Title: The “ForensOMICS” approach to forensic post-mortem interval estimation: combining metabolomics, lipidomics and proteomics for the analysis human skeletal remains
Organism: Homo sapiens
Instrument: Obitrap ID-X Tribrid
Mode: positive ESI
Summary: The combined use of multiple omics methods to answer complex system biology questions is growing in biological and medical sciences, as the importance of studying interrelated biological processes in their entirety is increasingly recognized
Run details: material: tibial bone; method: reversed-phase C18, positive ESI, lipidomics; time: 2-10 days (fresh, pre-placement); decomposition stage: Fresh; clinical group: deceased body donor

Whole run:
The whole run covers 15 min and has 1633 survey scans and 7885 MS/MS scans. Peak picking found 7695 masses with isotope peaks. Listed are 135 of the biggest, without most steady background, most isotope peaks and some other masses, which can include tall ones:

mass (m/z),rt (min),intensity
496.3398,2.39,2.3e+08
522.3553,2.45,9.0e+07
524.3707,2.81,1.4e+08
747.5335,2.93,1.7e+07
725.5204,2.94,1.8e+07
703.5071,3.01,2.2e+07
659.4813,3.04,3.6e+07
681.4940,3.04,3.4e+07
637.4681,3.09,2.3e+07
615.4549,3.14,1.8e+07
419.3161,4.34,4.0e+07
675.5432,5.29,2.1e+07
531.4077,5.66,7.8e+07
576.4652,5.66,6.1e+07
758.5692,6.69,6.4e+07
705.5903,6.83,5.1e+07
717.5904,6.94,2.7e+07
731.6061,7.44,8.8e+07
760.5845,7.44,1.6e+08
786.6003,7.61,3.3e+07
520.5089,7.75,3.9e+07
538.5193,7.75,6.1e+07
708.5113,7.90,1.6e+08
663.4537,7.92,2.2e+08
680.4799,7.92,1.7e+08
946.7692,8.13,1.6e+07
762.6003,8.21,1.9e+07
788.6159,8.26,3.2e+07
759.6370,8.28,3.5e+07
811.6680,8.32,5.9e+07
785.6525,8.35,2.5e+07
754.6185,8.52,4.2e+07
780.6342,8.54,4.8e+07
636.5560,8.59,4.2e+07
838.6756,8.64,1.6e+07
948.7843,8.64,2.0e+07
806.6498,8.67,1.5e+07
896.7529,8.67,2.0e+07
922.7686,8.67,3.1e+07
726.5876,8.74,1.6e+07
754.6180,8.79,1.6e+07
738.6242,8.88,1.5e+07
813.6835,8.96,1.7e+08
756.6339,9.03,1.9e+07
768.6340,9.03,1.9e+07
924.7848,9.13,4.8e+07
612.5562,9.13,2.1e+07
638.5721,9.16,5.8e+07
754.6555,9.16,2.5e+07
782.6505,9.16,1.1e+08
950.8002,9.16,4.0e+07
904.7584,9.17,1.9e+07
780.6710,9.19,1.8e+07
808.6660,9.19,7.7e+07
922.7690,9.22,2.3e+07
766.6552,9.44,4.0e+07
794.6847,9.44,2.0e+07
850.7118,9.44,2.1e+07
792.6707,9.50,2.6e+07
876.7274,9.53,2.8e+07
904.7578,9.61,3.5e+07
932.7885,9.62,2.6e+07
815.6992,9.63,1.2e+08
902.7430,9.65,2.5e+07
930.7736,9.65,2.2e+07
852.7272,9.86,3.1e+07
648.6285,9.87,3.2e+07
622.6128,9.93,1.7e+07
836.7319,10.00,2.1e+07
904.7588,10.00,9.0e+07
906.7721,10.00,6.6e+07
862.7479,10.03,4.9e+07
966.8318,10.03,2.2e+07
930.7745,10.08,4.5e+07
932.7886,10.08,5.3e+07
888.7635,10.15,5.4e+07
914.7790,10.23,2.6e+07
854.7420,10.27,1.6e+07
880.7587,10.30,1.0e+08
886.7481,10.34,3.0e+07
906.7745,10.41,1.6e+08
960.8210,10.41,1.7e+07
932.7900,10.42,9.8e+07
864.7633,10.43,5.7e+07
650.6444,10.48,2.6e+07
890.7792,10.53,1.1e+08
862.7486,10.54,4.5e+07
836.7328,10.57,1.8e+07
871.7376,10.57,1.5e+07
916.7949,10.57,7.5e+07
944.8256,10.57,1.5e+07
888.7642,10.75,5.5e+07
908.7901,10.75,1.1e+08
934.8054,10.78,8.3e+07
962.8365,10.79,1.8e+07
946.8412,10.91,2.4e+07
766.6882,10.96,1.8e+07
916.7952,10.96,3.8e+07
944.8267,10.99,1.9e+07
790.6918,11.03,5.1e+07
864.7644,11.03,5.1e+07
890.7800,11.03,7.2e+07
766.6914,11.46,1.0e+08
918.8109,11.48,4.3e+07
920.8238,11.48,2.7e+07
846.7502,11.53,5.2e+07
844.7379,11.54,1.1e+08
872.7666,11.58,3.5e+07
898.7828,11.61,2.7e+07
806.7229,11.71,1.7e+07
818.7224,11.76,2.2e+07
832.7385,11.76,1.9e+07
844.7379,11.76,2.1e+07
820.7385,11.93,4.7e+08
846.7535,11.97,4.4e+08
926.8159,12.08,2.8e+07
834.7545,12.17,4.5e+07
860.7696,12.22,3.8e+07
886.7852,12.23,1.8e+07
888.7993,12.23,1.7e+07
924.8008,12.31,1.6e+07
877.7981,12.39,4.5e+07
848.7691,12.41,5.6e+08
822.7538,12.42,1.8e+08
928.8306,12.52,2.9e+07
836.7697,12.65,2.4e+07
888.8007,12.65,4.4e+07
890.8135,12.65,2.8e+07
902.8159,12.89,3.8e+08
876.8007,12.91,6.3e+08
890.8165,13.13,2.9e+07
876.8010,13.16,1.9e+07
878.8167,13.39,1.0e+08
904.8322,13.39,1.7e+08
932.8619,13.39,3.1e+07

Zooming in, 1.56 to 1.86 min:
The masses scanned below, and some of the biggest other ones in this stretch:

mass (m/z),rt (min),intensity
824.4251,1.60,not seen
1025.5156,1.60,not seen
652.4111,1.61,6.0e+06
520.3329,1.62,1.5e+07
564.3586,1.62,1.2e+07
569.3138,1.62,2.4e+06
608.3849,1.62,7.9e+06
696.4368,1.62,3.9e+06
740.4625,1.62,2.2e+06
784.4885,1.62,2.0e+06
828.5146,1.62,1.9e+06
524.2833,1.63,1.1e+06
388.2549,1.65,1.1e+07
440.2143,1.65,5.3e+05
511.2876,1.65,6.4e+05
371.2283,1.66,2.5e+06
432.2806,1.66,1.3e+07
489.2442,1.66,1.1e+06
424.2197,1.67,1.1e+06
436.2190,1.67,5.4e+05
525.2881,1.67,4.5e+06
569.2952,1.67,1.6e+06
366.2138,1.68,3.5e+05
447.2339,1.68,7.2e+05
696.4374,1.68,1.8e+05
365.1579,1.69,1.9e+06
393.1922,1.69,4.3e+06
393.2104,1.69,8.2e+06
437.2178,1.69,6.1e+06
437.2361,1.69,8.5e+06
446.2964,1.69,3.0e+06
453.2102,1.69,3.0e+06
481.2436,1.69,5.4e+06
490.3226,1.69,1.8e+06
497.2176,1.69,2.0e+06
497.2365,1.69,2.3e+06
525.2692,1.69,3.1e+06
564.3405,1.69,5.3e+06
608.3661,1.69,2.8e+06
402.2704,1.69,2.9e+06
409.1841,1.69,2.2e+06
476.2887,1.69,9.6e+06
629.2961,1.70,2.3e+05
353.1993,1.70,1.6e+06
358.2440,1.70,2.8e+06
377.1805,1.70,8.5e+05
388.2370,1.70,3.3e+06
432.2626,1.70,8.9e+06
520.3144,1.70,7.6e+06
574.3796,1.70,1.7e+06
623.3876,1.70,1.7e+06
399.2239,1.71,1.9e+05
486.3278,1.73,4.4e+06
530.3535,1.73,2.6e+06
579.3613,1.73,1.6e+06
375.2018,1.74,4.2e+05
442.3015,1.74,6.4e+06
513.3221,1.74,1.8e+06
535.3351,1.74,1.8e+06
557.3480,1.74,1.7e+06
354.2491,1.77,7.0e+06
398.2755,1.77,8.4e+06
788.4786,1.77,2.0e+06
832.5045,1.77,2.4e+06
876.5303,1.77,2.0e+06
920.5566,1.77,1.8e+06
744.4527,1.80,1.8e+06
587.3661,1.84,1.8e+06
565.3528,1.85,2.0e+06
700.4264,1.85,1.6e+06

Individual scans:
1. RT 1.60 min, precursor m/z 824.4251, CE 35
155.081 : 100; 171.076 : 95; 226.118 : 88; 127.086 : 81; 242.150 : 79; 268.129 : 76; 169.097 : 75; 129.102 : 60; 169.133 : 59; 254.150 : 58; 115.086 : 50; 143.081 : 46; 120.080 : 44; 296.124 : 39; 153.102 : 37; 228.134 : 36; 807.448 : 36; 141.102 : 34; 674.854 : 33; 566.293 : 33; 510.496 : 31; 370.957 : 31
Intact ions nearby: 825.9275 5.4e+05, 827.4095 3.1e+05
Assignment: Fragments with one fitting formula: 171.076 C7H11N2O3+, 169.097 C8H13N2O2+, 155.081 C7H11N2O2+, 129.102 C6H13N2O+, 127.086 C6H11N2O+.

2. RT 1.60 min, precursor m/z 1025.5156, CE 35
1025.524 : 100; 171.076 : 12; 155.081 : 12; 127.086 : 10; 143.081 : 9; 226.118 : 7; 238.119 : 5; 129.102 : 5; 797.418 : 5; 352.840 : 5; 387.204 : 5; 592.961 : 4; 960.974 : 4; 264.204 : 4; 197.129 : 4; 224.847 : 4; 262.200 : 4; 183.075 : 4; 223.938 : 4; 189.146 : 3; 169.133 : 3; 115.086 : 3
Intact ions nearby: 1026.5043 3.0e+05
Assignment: Fragments with one fitting formula: 171.076 C7H11N2O3+, 155.081 C7H11N2O2+, 143.081 C6H11N2O2+, 129.102 C6H13N2O+, 127.086 C6H11N2O+.

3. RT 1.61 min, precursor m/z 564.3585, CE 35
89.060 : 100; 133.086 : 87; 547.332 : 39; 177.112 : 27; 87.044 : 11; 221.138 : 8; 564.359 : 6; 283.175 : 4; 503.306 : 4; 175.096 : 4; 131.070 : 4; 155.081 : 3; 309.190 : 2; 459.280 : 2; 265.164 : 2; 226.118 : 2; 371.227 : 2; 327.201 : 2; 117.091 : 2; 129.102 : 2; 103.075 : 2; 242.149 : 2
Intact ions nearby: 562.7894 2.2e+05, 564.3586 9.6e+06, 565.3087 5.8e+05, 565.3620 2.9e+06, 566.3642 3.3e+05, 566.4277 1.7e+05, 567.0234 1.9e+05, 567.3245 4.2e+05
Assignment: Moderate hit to dodecaethylene glycol, OCCOCCOCCOCCOCCOCCOCCOCCOCCOCCOCCOCCO; C24H50O13 as [M+NH4]+. The formula is firmer than the structure. Compound class: Organic oxygen compounds > Organooxygen compounds.

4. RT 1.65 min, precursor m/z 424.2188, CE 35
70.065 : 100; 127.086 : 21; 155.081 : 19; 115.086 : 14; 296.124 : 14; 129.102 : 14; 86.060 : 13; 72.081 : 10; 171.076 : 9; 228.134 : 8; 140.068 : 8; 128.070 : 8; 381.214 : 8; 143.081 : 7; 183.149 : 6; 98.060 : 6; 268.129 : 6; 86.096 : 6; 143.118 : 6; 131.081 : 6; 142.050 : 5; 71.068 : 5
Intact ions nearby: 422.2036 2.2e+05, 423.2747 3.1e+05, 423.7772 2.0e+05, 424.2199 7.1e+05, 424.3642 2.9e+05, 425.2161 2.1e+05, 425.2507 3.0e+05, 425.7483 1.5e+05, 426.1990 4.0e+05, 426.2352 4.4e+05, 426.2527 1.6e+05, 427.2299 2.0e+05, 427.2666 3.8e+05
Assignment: Best ion formula, uncertain: C19H30N5O6+. Estimated probability 0.80.
Ranked candidates for C19H29N5O6 [M+H]+:
  O=C(NCC(=O)N1CCCC1C(=O)NCC(=O)N1CCCC1C(=O)O)C1CCCN1, p=0.07
  NCC(=O)N1CCCC1C(=O)N1CCCC1C(=O)N1CCCC1C(=O)NCC(=O)O, p=0.04
  not listed, p=0.89

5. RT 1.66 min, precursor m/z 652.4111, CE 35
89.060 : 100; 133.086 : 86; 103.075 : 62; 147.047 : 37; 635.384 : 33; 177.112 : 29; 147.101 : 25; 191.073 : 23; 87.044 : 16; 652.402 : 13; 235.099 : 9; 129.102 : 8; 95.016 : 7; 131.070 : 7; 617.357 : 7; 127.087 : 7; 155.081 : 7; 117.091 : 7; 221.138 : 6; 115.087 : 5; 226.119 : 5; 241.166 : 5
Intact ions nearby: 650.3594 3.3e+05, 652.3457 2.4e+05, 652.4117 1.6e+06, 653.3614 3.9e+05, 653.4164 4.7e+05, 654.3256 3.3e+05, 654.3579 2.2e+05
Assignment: Mass differences fit NH3 to 635.384. Best ion formula, uncertain: C28H62NO15+. Estimated probability 0.71.

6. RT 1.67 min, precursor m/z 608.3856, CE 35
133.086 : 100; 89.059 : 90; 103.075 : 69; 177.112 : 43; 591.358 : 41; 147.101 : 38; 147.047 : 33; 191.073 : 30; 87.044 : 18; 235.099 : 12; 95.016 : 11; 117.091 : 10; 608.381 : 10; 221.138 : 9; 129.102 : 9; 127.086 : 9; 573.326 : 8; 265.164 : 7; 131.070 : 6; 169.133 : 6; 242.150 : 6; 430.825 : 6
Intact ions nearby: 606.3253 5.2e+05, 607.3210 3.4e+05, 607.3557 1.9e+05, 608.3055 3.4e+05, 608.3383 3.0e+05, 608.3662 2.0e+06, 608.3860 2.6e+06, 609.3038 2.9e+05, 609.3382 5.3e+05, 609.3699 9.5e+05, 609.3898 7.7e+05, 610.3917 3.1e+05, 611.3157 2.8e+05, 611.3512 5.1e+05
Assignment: Composition C26H58NO14+; not identified further. Estimated probability 1.00.

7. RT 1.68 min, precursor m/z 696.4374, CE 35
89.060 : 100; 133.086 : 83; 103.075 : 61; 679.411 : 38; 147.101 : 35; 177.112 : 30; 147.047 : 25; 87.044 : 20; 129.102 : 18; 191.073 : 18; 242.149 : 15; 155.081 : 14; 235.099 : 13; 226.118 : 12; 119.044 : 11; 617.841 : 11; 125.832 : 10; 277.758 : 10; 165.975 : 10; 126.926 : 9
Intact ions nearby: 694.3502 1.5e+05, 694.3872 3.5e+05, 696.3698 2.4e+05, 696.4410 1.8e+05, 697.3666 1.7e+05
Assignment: Mass differences fit NH3 to 679.411. Likely HO-PEG15-OH, OCCOCCOCCOCCOCCOCCOCCOCCOCCOCCOCCOCCOCCOCCOCCO (C30H62O16, [M+NH4]+). Estimated probability 0.84. The spectrum may be mixed.
Ranked candidates for C30H62O16 [M+NH4]+:
  HO-PEG15-OH, OCCOCCOCCOCCOCCOCCOCCOCCOCCOCCOCCOCCOCCOCCOCCO, p=0.84
  not listed, p=0.16

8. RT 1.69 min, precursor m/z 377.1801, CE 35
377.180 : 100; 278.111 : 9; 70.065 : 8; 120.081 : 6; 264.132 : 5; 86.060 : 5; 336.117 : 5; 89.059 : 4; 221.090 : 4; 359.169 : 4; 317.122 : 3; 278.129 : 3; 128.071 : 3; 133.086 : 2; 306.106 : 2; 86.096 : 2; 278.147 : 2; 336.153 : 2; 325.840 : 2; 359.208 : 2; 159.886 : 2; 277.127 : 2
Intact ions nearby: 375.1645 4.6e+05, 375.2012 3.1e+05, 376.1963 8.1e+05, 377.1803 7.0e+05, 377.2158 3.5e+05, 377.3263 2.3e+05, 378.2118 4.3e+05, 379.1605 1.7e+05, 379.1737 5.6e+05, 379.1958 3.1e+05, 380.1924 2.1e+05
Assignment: Mass differences fit H2O to 359.169. Best ion formula, uncertain: C16H26N4NaO5+. Estimated probability 0.75.

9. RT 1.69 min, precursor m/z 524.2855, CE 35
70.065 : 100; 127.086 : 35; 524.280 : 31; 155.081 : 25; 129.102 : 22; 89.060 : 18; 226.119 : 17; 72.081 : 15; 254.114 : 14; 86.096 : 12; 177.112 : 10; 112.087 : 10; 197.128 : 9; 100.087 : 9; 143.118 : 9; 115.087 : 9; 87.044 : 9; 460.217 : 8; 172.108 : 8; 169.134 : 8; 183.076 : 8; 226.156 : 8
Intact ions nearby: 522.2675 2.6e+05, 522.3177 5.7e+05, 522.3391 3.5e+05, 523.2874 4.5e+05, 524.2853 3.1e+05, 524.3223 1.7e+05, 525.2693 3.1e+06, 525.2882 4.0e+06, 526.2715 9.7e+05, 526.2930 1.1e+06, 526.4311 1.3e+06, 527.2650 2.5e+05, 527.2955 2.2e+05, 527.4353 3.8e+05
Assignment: Fragments with one fitting formula: 155.081 C7H11N2O2+, 129.102 C6H13N2O+, 127.086 C6H11N2O+, 89.060 C4H9O2+, 70.065 C4H8N+.

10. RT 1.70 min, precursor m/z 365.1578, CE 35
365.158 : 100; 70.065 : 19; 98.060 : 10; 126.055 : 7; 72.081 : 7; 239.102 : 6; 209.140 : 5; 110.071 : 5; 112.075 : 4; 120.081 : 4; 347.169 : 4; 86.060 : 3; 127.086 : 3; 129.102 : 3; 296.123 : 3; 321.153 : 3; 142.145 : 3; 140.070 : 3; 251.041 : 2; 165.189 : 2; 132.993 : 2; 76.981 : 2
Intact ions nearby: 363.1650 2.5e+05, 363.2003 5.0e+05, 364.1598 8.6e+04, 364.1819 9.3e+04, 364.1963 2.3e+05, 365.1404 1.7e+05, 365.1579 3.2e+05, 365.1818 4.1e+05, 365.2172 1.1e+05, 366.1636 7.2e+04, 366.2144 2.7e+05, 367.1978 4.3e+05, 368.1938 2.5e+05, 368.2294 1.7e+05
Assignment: Fragments with one fitting formula: 126.055 C6H8NO2+, 110.071 C5H8N3+, 98.060 C5H8NO+, 72.081 C4H10N+, 70.065 C4H8N+. The spectrum may be mixed.

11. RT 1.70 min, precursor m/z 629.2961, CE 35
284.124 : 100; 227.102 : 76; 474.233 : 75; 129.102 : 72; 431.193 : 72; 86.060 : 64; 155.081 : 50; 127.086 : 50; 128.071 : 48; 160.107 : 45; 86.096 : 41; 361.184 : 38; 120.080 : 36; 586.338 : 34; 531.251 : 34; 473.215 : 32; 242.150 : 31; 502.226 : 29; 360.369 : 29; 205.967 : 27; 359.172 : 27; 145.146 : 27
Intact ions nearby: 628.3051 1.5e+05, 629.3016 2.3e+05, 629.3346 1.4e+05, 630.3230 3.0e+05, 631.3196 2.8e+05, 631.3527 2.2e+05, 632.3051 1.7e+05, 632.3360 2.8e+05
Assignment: Fragments with one fitting formula: 155.081 C7H11N2O2+, 129.102 C6H13N2O+, 128.071 C6H10NO2+, 127.086 C6H11N2O+, 86.060 C4H8NO+.

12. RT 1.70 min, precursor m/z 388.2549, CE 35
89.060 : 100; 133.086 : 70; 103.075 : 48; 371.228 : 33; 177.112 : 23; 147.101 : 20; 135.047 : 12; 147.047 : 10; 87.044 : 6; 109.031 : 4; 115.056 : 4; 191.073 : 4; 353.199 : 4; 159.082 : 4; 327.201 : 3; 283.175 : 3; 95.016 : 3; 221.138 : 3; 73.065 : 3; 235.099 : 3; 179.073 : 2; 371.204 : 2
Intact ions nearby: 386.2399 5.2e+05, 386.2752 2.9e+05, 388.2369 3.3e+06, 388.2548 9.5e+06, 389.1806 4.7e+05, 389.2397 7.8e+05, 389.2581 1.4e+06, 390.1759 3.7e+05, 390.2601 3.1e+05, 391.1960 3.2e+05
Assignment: Mass differences fit NH3 to 371.228. Likely Octaethylene glycol, OCCOCCOCCOCCOCCOCCOCCOCCO (C16H34O9, [M+NH4]+). Estimated probability 0.88. Class: Organooxygen compounds.
Ranked candidates for C16H34O9 [M+NH4]+:
  Octaethylene glycol, OCCOCCOCCOCCOCCOCCOCCOCCO, p=0.88
  not listed, p=0.12

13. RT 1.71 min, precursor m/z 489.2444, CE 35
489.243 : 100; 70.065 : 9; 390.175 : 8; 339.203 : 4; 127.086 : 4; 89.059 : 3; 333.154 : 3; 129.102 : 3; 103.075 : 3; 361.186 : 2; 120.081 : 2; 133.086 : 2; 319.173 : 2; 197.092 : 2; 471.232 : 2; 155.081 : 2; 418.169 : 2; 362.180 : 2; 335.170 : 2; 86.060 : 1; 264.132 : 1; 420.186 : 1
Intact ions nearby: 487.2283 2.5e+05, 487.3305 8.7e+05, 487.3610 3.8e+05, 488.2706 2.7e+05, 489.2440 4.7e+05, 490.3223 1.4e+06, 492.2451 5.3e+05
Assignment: Mass differences fit H2O to 471.232. Fragments with one fitting formula: 129.102 C6H13N2O+, 127.086 C6H11N2O+, 103.075 C5H11O2+, 89.059 C4H9O2+, 70.065 C4H8N+. Candidate ion formulas, none certain: C22H37N2O10+, score 0.88.

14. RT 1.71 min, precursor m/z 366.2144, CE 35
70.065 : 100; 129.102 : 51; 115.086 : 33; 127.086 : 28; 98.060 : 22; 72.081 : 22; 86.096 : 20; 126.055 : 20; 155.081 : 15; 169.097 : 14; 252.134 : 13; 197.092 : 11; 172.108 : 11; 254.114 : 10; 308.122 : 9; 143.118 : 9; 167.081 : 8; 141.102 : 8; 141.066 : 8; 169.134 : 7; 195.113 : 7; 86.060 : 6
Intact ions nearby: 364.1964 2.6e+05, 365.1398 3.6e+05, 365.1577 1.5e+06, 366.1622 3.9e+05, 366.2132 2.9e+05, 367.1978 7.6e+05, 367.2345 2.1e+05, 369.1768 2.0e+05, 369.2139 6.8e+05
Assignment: Fragments with one fitting formula: 129.102 C6H13N2O+, 127.086 C6H11N2O+, 115.086 C5H11N2O+, 98.060 C5H8NO+, 70.065 C4H8N+. The spectrum may be mixed.

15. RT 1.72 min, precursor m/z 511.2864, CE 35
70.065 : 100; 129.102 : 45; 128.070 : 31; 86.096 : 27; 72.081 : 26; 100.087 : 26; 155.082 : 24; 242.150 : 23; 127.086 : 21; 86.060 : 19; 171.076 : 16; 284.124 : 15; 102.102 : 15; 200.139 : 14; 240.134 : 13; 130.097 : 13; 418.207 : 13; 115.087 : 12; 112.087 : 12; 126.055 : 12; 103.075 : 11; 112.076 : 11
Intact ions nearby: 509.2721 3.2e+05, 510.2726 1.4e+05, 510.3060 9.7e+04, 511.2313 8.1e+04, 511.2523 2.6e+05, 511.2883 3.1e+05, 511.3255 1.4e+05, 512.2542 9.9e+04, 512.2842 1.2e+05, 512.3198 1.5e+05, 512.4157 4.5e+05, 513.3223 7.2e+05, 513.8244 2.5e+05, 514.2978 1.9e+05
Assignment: Fragments with one fitting formula: 129.102 C6H13N2O+, 128.070 C6H10NO2+, 86.096 C5H12N+, 72.081 C4H10N+, 70.065 C4H8N+. Candidate ion formulas, none certain: C23H39N6O7+, score 0.10. The spectrum may be mixed.

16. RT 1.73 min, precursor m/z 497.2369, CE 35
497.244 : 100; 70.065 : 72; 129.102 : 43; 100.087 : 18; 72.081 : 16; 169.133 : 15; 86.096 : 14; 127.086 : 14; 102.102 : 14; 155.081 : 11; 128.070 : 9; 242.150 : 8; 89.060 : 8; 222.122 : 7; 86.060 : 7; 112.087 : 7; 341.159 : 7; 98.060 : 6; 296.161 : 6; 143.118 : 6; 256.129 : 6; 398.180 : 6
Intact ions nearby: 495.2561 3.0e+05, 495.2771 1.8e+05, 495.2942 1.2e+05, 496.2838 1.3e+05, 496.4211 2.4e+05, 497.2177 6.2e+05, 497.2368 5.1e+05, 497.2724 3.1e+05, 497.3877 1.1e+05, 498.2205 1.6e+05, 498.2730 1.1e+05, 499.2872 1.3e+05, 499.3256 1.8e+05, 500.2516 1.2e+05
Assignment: Fragments with one fitting formula: 169.133 C9H17N2O+, 129.102 C6H13N2O+, 100.087 C4H10N3+, 72.081 C4H10N+, 70.065 C4H8N+. The spectrum may be mixed.

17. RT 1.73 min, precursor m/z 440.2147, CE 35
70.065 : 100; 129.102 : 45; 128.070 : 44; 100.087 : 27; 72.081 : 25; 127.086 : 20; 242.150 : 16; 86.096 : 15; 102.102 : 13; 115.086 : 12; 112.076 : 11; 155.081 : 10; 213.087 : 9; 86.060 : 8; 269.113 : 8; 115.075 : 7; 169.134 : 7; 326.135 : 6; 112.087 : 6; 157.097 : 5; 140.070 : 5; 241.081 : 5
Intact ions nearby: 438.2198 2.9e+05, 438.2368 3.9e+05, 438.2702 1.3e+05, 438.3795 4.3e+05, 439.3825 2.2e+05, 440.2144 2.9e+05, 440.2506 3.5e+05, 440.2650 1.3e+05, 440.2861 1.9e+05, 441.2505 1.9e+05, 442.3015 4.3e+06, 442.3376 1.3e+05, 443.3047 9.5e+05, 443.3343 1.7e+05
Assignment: Fragments with one fitting formula: 129.102 C6H13N2O+, 128.070 C6H10NO2+, 100.087 C4H10N3+, 72.081 C4H10N+, 70.065 C4H8N+. The spectrum may be mixed.

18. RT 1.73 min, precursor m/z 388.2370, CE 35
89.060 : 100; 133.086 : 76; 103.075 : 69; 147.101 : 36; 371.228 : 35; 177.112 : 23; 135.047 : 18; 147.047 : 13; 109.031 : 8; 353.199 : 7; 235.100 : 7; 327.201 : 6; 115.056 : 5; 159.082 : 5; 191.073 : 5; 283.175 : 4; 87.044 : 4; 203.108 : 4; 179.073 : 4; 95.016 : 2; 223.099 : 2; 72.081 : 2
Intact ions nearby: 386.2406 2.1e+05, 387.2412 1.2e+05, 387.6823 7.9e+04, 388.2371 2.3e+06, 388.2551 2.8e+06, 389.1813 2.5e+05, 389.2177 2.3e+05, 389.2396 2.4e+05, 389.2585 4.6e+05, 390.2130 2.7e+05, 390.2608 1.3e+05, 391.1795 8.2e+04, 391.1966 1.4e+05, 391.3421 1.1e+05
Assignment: Fragments with one fitting formula: 147.101 C7H15O3+, 133.086 C6H13O3+, 103.075 C5H11O2+, 89.060 C4H9O2+. The spectrum may be mixed.

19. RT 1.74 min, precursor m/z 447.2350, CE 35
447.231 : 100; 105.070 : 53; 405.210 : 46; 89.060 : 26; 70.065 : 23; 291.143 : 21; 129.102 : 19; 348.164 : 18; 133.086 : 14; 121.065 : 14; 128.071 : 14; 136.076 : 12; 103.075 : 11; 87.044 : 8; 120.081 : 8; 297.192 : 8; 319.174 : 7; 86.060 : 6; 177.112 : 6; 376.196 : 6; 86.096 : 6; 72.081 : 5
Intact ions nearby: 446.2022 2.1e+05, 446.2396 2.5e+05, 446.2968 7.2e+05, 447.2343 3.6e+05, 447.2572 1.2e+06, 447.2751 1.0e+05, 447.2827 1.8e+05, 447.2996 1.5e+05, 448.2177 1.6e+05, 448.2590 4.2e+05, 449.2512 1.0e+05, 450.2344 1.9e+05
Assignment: Best ion formula, uncertain: C21H31N6O5+. This spectrum alone may not be enough to confirm it. Estimated probability 0.76. The spectrum may be mixed.
Ranked candidates for C21H30N6O5 [M+H]+:
  NCCCCC(N)C(=O)NC(Cc1cnc[nH]1)C(=O)NC(Cc1ccc(O)cc1)C(=O)O, p=0.51
  not listed, p=0.49

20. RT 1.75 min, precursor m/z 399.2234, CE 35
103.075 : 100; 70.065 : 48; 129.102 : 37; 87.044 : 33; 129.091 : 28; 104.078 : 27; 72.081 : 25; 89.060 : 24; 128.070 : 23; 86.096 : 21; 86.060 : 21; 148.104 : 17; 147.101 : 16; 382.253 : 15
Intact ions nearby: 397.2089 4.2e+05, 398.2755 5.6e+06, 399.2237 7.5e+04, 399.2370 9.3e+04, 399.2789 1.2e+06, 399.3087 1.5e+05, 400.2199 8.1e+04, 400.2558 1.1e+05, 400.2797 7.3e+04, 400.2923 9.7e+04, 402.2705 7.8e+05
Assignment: Best ion formula, uncertain: C18H31N4O6+. This spectrum alone may not be enough to confirm it. Estimated probability 0.69. The spectrum may be mixed.

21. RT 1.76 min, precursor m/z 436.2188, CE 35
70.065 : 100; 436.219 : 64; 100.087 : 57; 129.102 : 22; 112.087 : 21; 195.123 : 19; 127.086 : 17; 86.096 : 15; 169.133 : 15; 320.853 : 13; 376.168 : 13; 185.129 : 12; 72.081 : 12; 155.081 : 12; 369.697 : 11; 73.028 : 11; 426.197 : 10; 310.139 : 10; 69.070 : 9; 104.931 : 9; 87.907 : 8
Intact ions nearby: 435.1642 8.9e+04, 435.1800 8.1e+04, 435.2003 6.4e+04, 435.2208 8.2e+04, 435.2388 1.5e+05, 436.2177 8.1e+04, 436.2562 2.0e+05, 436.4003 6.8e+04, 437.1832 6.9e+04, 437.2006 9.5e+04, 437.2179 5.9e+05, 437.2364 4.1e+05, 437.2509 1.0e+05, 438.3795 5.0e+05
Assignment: Fragments with one fitting formula: 129.102 C6H13N2O+, 127.086 C6H11N2O+, 112.087 C5H10N3+, 100.087 C4H10N3+, 70.065 C4H8N+. The spectrum may be mixed.

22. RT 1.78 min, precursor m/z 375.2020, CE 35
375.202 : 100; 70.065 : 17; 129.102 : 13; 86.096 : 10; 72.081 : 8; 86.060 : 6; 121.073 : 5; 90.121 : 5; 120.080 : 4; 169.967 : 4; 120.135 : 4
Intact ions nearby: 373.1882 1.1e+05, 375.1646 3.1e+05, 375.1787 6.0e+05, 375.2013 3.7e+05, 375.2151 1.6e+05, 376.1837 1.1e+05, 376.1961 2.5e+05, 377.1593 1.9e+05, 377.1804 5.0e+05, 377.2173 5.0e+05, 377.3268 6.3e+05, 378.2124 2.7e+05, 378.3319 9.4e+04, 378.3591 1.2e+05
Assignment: Fragments with one fitting formula: 129.102 C6H13N2O+, 86.096 C5H12N+, 86.060 C4H8NO+, 72.081 C4H10N+, 70.065 C4H8N+. The spectrum may be mixed.

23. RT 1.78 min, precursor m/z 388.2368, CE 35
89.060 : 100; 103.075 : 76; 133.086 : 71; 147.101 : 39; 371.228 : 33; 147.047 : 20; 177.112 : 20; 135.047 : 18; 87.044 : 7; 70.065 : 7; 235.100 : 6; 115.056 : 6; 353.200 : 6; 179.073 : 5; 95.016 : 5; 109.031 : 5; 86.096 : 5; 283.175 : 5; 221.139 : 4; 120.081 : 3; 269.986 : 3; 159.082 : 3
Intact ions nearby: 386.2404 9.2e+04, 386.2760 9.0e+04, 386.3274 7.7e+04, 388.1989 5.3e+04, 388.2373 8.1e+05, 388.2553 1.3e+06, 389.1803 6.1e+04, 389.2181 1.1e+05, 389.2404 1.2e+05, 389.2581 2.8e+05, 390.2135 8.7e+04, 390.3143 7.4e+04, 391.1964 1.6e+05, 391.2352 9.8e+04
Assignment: Fragments with one fitting formula: 147.101 C7H15O3+, 133.086 C6H13O3+, 103.075 C5H11O2+, 89.060 C4H9O2+, 87.044 C4H7O2+. The spectrum may be mixed.

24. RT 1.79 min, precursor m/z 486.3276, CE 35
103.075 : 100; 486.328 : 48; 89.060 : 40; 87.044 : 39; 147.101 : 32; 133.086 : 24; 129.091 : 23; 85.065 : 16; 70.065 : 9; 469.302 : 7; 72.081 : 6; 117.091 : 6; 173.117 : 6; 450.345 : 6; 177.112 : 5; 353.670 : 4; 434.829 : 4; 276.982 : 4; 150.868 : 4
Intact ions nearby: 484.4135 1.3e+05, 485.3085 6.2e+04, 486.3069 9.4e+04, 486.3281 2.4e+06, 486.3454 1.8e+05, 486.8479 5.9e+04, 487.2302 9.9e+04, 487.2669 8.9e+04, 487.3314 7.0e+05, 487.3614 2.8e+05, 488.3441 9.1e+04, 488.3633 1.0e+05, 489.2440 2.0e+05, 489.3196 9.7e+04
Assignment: Tentatively C=CCOCCOCCOCCOCCOCCOCCOCCOCCOCCOC (C22H44O10, [M+NH4]+). Estimated probability 0.60. Class: Organooxygen compounds.
Ranked candidates for C22H44O10 [M+NH4]+:
  C=CCOCCOCCOCCOCCOCCOCCOCCOCCOCCOC, p=0.60
  not listed, p=0.40

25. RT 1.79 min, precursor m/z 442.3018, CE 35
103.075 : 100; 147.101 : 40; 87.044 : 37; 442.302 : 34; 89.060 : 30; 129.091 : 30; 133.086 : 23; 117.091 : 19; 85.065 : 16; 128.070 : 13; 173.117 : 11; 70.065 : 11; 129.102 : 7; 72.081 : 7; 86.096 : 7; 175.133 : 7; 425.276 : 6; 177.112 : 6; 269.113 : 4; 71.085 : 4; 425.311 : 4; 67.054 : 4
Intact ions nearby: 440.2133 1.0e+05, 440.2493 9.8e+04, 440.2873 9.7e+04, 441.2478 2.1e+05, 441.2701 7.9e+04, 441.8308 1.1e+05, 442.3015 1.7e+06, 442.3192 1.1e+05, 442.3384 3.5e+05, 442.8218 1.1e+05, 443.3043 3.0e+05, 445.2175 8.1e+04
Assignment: Ion C20H44NO9+, likely [M+NH4]+ of C20H40O9; structure open. Estimated probability 0.88.
Ranked candidates for C20H40O9 [M+NH4]+:
  C=CCOCCOCCOCCOCCOCCOCCOCCOCCOC, p=0.44
  COCCOCCOCCOCCOCCOCCOCCC(=O)OC(C)(C)C, p=0.04
  C=C(C)OCCOCCOCCOCCOCCOCCOCCOCCOC (in silico), p=0.03
  not listed, p=0.49

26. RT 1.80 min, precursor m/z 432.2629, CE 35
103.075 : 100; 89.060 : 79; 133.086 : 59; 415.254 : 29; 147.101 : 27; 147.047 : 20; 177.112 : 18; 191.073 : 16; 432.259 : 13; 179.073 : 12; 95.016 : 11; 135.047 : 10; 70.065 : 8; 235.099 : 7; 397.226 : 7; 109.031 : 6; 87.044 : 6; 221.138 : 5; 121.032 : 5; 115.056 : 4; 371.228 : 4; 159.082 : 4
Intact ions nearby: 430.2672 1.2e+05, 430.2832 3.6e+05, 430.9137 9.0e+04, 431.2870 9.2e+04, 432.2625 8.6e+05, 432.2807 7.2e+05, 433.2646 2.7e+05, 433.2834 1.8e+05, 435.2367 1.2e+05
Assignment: Fragments with one fitting formula: 147.101 C7H15O3+, 133.086 C6H13O3+, 103.075 C5H11O2+, 89.060 C4H9O2+, 70.065 C4H8N+.

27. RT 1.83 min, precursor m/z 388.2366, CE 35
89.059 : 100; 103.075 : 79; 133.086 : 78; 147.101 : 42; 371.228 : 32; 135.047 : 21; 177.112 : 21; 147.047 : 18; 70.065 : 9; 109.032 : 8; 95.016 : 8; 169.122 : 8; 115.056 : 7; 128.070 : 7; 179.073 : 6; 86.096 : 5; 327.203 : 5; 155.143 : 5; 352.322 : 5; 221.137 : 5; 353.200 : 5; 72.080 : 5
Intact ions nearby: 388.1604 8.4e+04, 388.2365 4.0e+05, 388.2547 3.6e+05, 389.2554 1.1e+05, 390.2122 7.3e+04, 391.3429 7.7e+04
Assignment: Fragments with one fitting formula: 147.101 C7H15O3+, 133.086 C6H13O3+, 103.075 C5H11O2+, 89.059 C4H9O2+, 70.065 C4H8N+. The spectrum may be mixed.

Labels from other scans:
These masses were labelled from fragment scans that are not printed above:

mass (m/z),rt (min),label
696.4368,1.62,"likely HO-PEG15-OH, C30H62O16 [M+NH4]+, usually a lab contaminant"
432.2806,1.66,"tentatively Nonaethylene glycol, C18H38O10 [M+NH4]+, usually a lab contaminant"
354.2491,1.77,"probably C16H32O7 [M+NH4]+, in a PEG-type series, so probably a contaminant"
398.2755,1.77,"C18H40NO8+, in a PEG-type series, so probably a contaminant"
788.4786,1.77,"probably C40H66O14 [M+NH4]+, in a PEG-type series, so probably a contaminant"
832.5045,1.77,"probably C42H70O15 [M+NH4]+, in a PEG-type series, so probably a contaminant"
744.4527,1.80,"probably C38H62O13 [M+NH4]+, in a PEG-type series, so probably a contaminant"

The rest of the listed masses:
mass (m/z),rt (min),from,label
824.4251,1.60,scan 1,no label
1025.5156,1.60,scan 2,no label
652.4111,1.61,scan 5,"tentatively C28H62NO15+, in a PEG-type series, so probably a contaminant"
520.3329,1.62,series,"likely an ethoxylated polymer, in a series 44.026 Da apart in neutral mass"
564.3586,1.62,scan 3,"tentatively dodecaethylene glycol or an isomer, C24H50O13 [M+NH4]+, usually a lab contaminant"
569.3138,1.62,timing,"probably [M+Na]+ of the molecule that gives 564.3586 (tentatively dodecaethylene glycol or an isomer), usually a lab contaminant"
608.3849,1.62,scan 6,"C26H58NO14+, in a PEG-type series, so probably a contaminant"
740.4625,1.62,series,"likely an ethoxylated polymer, in a series 44.026 Da apart in neutral mass"
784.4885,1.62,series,"likely an ethoxylated polymer, in a series 44.026 Da apart in neutral mass"
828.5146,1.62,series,"likely an ethoxylated polymer, in a series 44.026 Da apart in neutral mass"
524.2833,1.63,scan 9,no label
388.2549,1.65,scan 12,"likely Octaethylene glycol, C16H34O9 [M+NH4]+, usually a lab contaminant"
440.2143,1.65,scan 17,no label
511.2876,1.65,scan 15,no label
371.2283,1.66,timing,"probably [M+H]+ of the molecule that gives 388.2549 (likely Octaethylene glycol), usually a lab contaminant"
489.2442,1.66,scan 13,no label
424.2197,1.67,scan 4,tentatively C19H30N5O6+
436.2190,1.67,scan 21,no label
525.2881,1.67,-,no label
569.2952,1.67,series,"likely an ethoxylated polymer, in a series 44.026 Da apart in neutral mass"
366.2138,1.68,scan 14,no label
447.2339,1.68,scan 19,tentatively C21H31N6O5+ (the spectrum may be mixed)
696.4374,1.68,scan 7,"likely HO-PEG15-OH, C30H62O16 [M+NH4]+ (the spectrum may be mixed), usually a lab contaminant"
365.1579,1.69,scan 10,no label
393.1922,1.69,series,"likely an ethoxylated polymer, in a series 44.026 Da apart in neutral mass"
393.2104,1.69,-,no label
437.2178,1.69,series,"likely an ethoxylated polymer, in a series 44.026 Da apart in neutral mass"
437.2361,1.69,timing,"probably [M+Na]+ of the molecule that gives 432.2806 (tentatively Nonaethylene glycol), usually a lab contaminant"
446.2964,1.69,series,"likely an ethoxylated polymer, in a series 44.026 Da apart in neutral mass"
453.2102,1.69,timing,"probably [M+K]+ of the molecule that gives 432.2806 (tentatively Nonaethylene glycol), usually a lab contaminant"
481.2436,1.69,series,"likely an ethoxylated polymer, in a series 44.026 Da apart in neutral mass"
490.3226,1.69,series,"likely an ethoxylated polymer, in a series 44.026 Da apart in neutral mass"
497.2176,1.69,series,"likely an ethoxylated polymer, in a series 44.026 Da apart in neutral mass"
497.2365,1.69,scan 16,no label
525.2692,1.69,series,"likely an ethoxylated polymer, in a series 44.026 Da apart in neutral mass"
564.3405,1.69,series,"likely an ethoxylated polymer, in a series 44.026 Da apart in neutral mass"
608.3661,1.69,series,"likely an ethoxylated polymer, in a series 44.026 Da apart in neutral mass"
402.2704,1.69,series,"likely an ethoxylated polymer, in a series 44.026 Da apart in neutral mass"
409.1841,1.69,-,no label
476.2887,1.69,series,"likely an ethoxylated polymer, in a series 44.026 Da apart in neutral mass"
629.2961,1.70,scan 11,no label
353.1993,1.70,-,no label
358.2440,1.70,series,"likely an ethoxylated polymer, in a series 44.026 Da apart in neutral mass"
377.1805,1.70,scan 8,tentatively C16H26N4NaO5+
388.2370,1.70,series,"likely an ethoxylated polymer, in a series 44.026 Da apart in neutral mass"
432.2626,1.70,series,"likely an ethoxylated polymer, in a series 44.026 Da apart in neutral mass"
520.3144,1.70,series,"likely an ethoxylated polymer, in a series 44.026 Da apart in neutral mass"
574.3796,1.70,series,"likely an ethoxylated polymer, in a series 44.026 Da apart in neutral mass"
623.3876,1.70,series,"likely an ethoxylated polymer, in a series 44.026 Da apart in neutral mass"
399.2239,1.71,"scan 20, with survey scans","probably an isotope peak of 397.2253, and not the ion that its scan alone suggests"
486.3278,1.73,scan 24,"tentatively C=CCOCCOCCOCCOCCOCCOCCOCCOCCOCCOC, C22H44O10 [M+NH4]+, usually a lab contaminant"
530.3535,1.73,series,"likely an ethoxylated polymer, in a series 44.026 Da apart in neutral mass"
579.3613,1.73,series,"likely an ethoxylated polymer, in a series 44.026 Da apart in neutral mass"
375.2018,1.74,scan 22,no label
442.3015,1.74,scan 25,"probably C20H40O9 [M+NH4]+, in a PEG-type series, so probably a contaminant"
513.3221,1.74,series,"likely an ethoxylated polymer, in a series 44.026 Da apart in neutral mass"
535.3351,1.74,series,"likely an ethoxylated polymer, in a series 44.026 Da apart in neutral mass"
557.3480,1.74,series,"likely an ethoxylated polymer, in a series 44.026 Da apart in neutral mass"
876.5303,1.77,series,"likely an ethoxylated polymer, in a series 44.026 Da apart in neutral mass"
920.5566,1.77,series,"likely an ethoxylated polymer, in a series 44.026 Da apart in neutral mass"
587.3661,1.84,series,"likely an ethoxylated polymer, in a series 44.026 Da apart in neutral mass"
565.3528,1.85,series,"likely an ethoxylated polymer, in a series 44.026 Da apart in neutral mass"
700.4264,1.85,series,"likely an ethoxylated polymer, in a series 44.026 Da apart in neutral mass"

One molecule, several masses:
- At 1.62 min, 2 masses probably come from one molecule, tentatively dodecaethylene glycol or an isomer (C24H50O13), usually a lab contaminant: 564.3586 [M+NH4]+ and 569.3138 [M+Na]+.
- At 1.65 min, 2 masses probably come from one molecule, likely Octaethylene glycol (C16H34O9), usually a lab contaminant: 388.2549 [M+NH4]+ and 371.2283 [M+H]+.
- At 1.66 min, 3 masses probably come from one molecule, tentatively Nonaethylene glycol (C18H38O10), usually a lab contaminant: 432.2806 [M+NH4]+, 437.2361 [M+Na]+ and 453.2102 [M+K]+.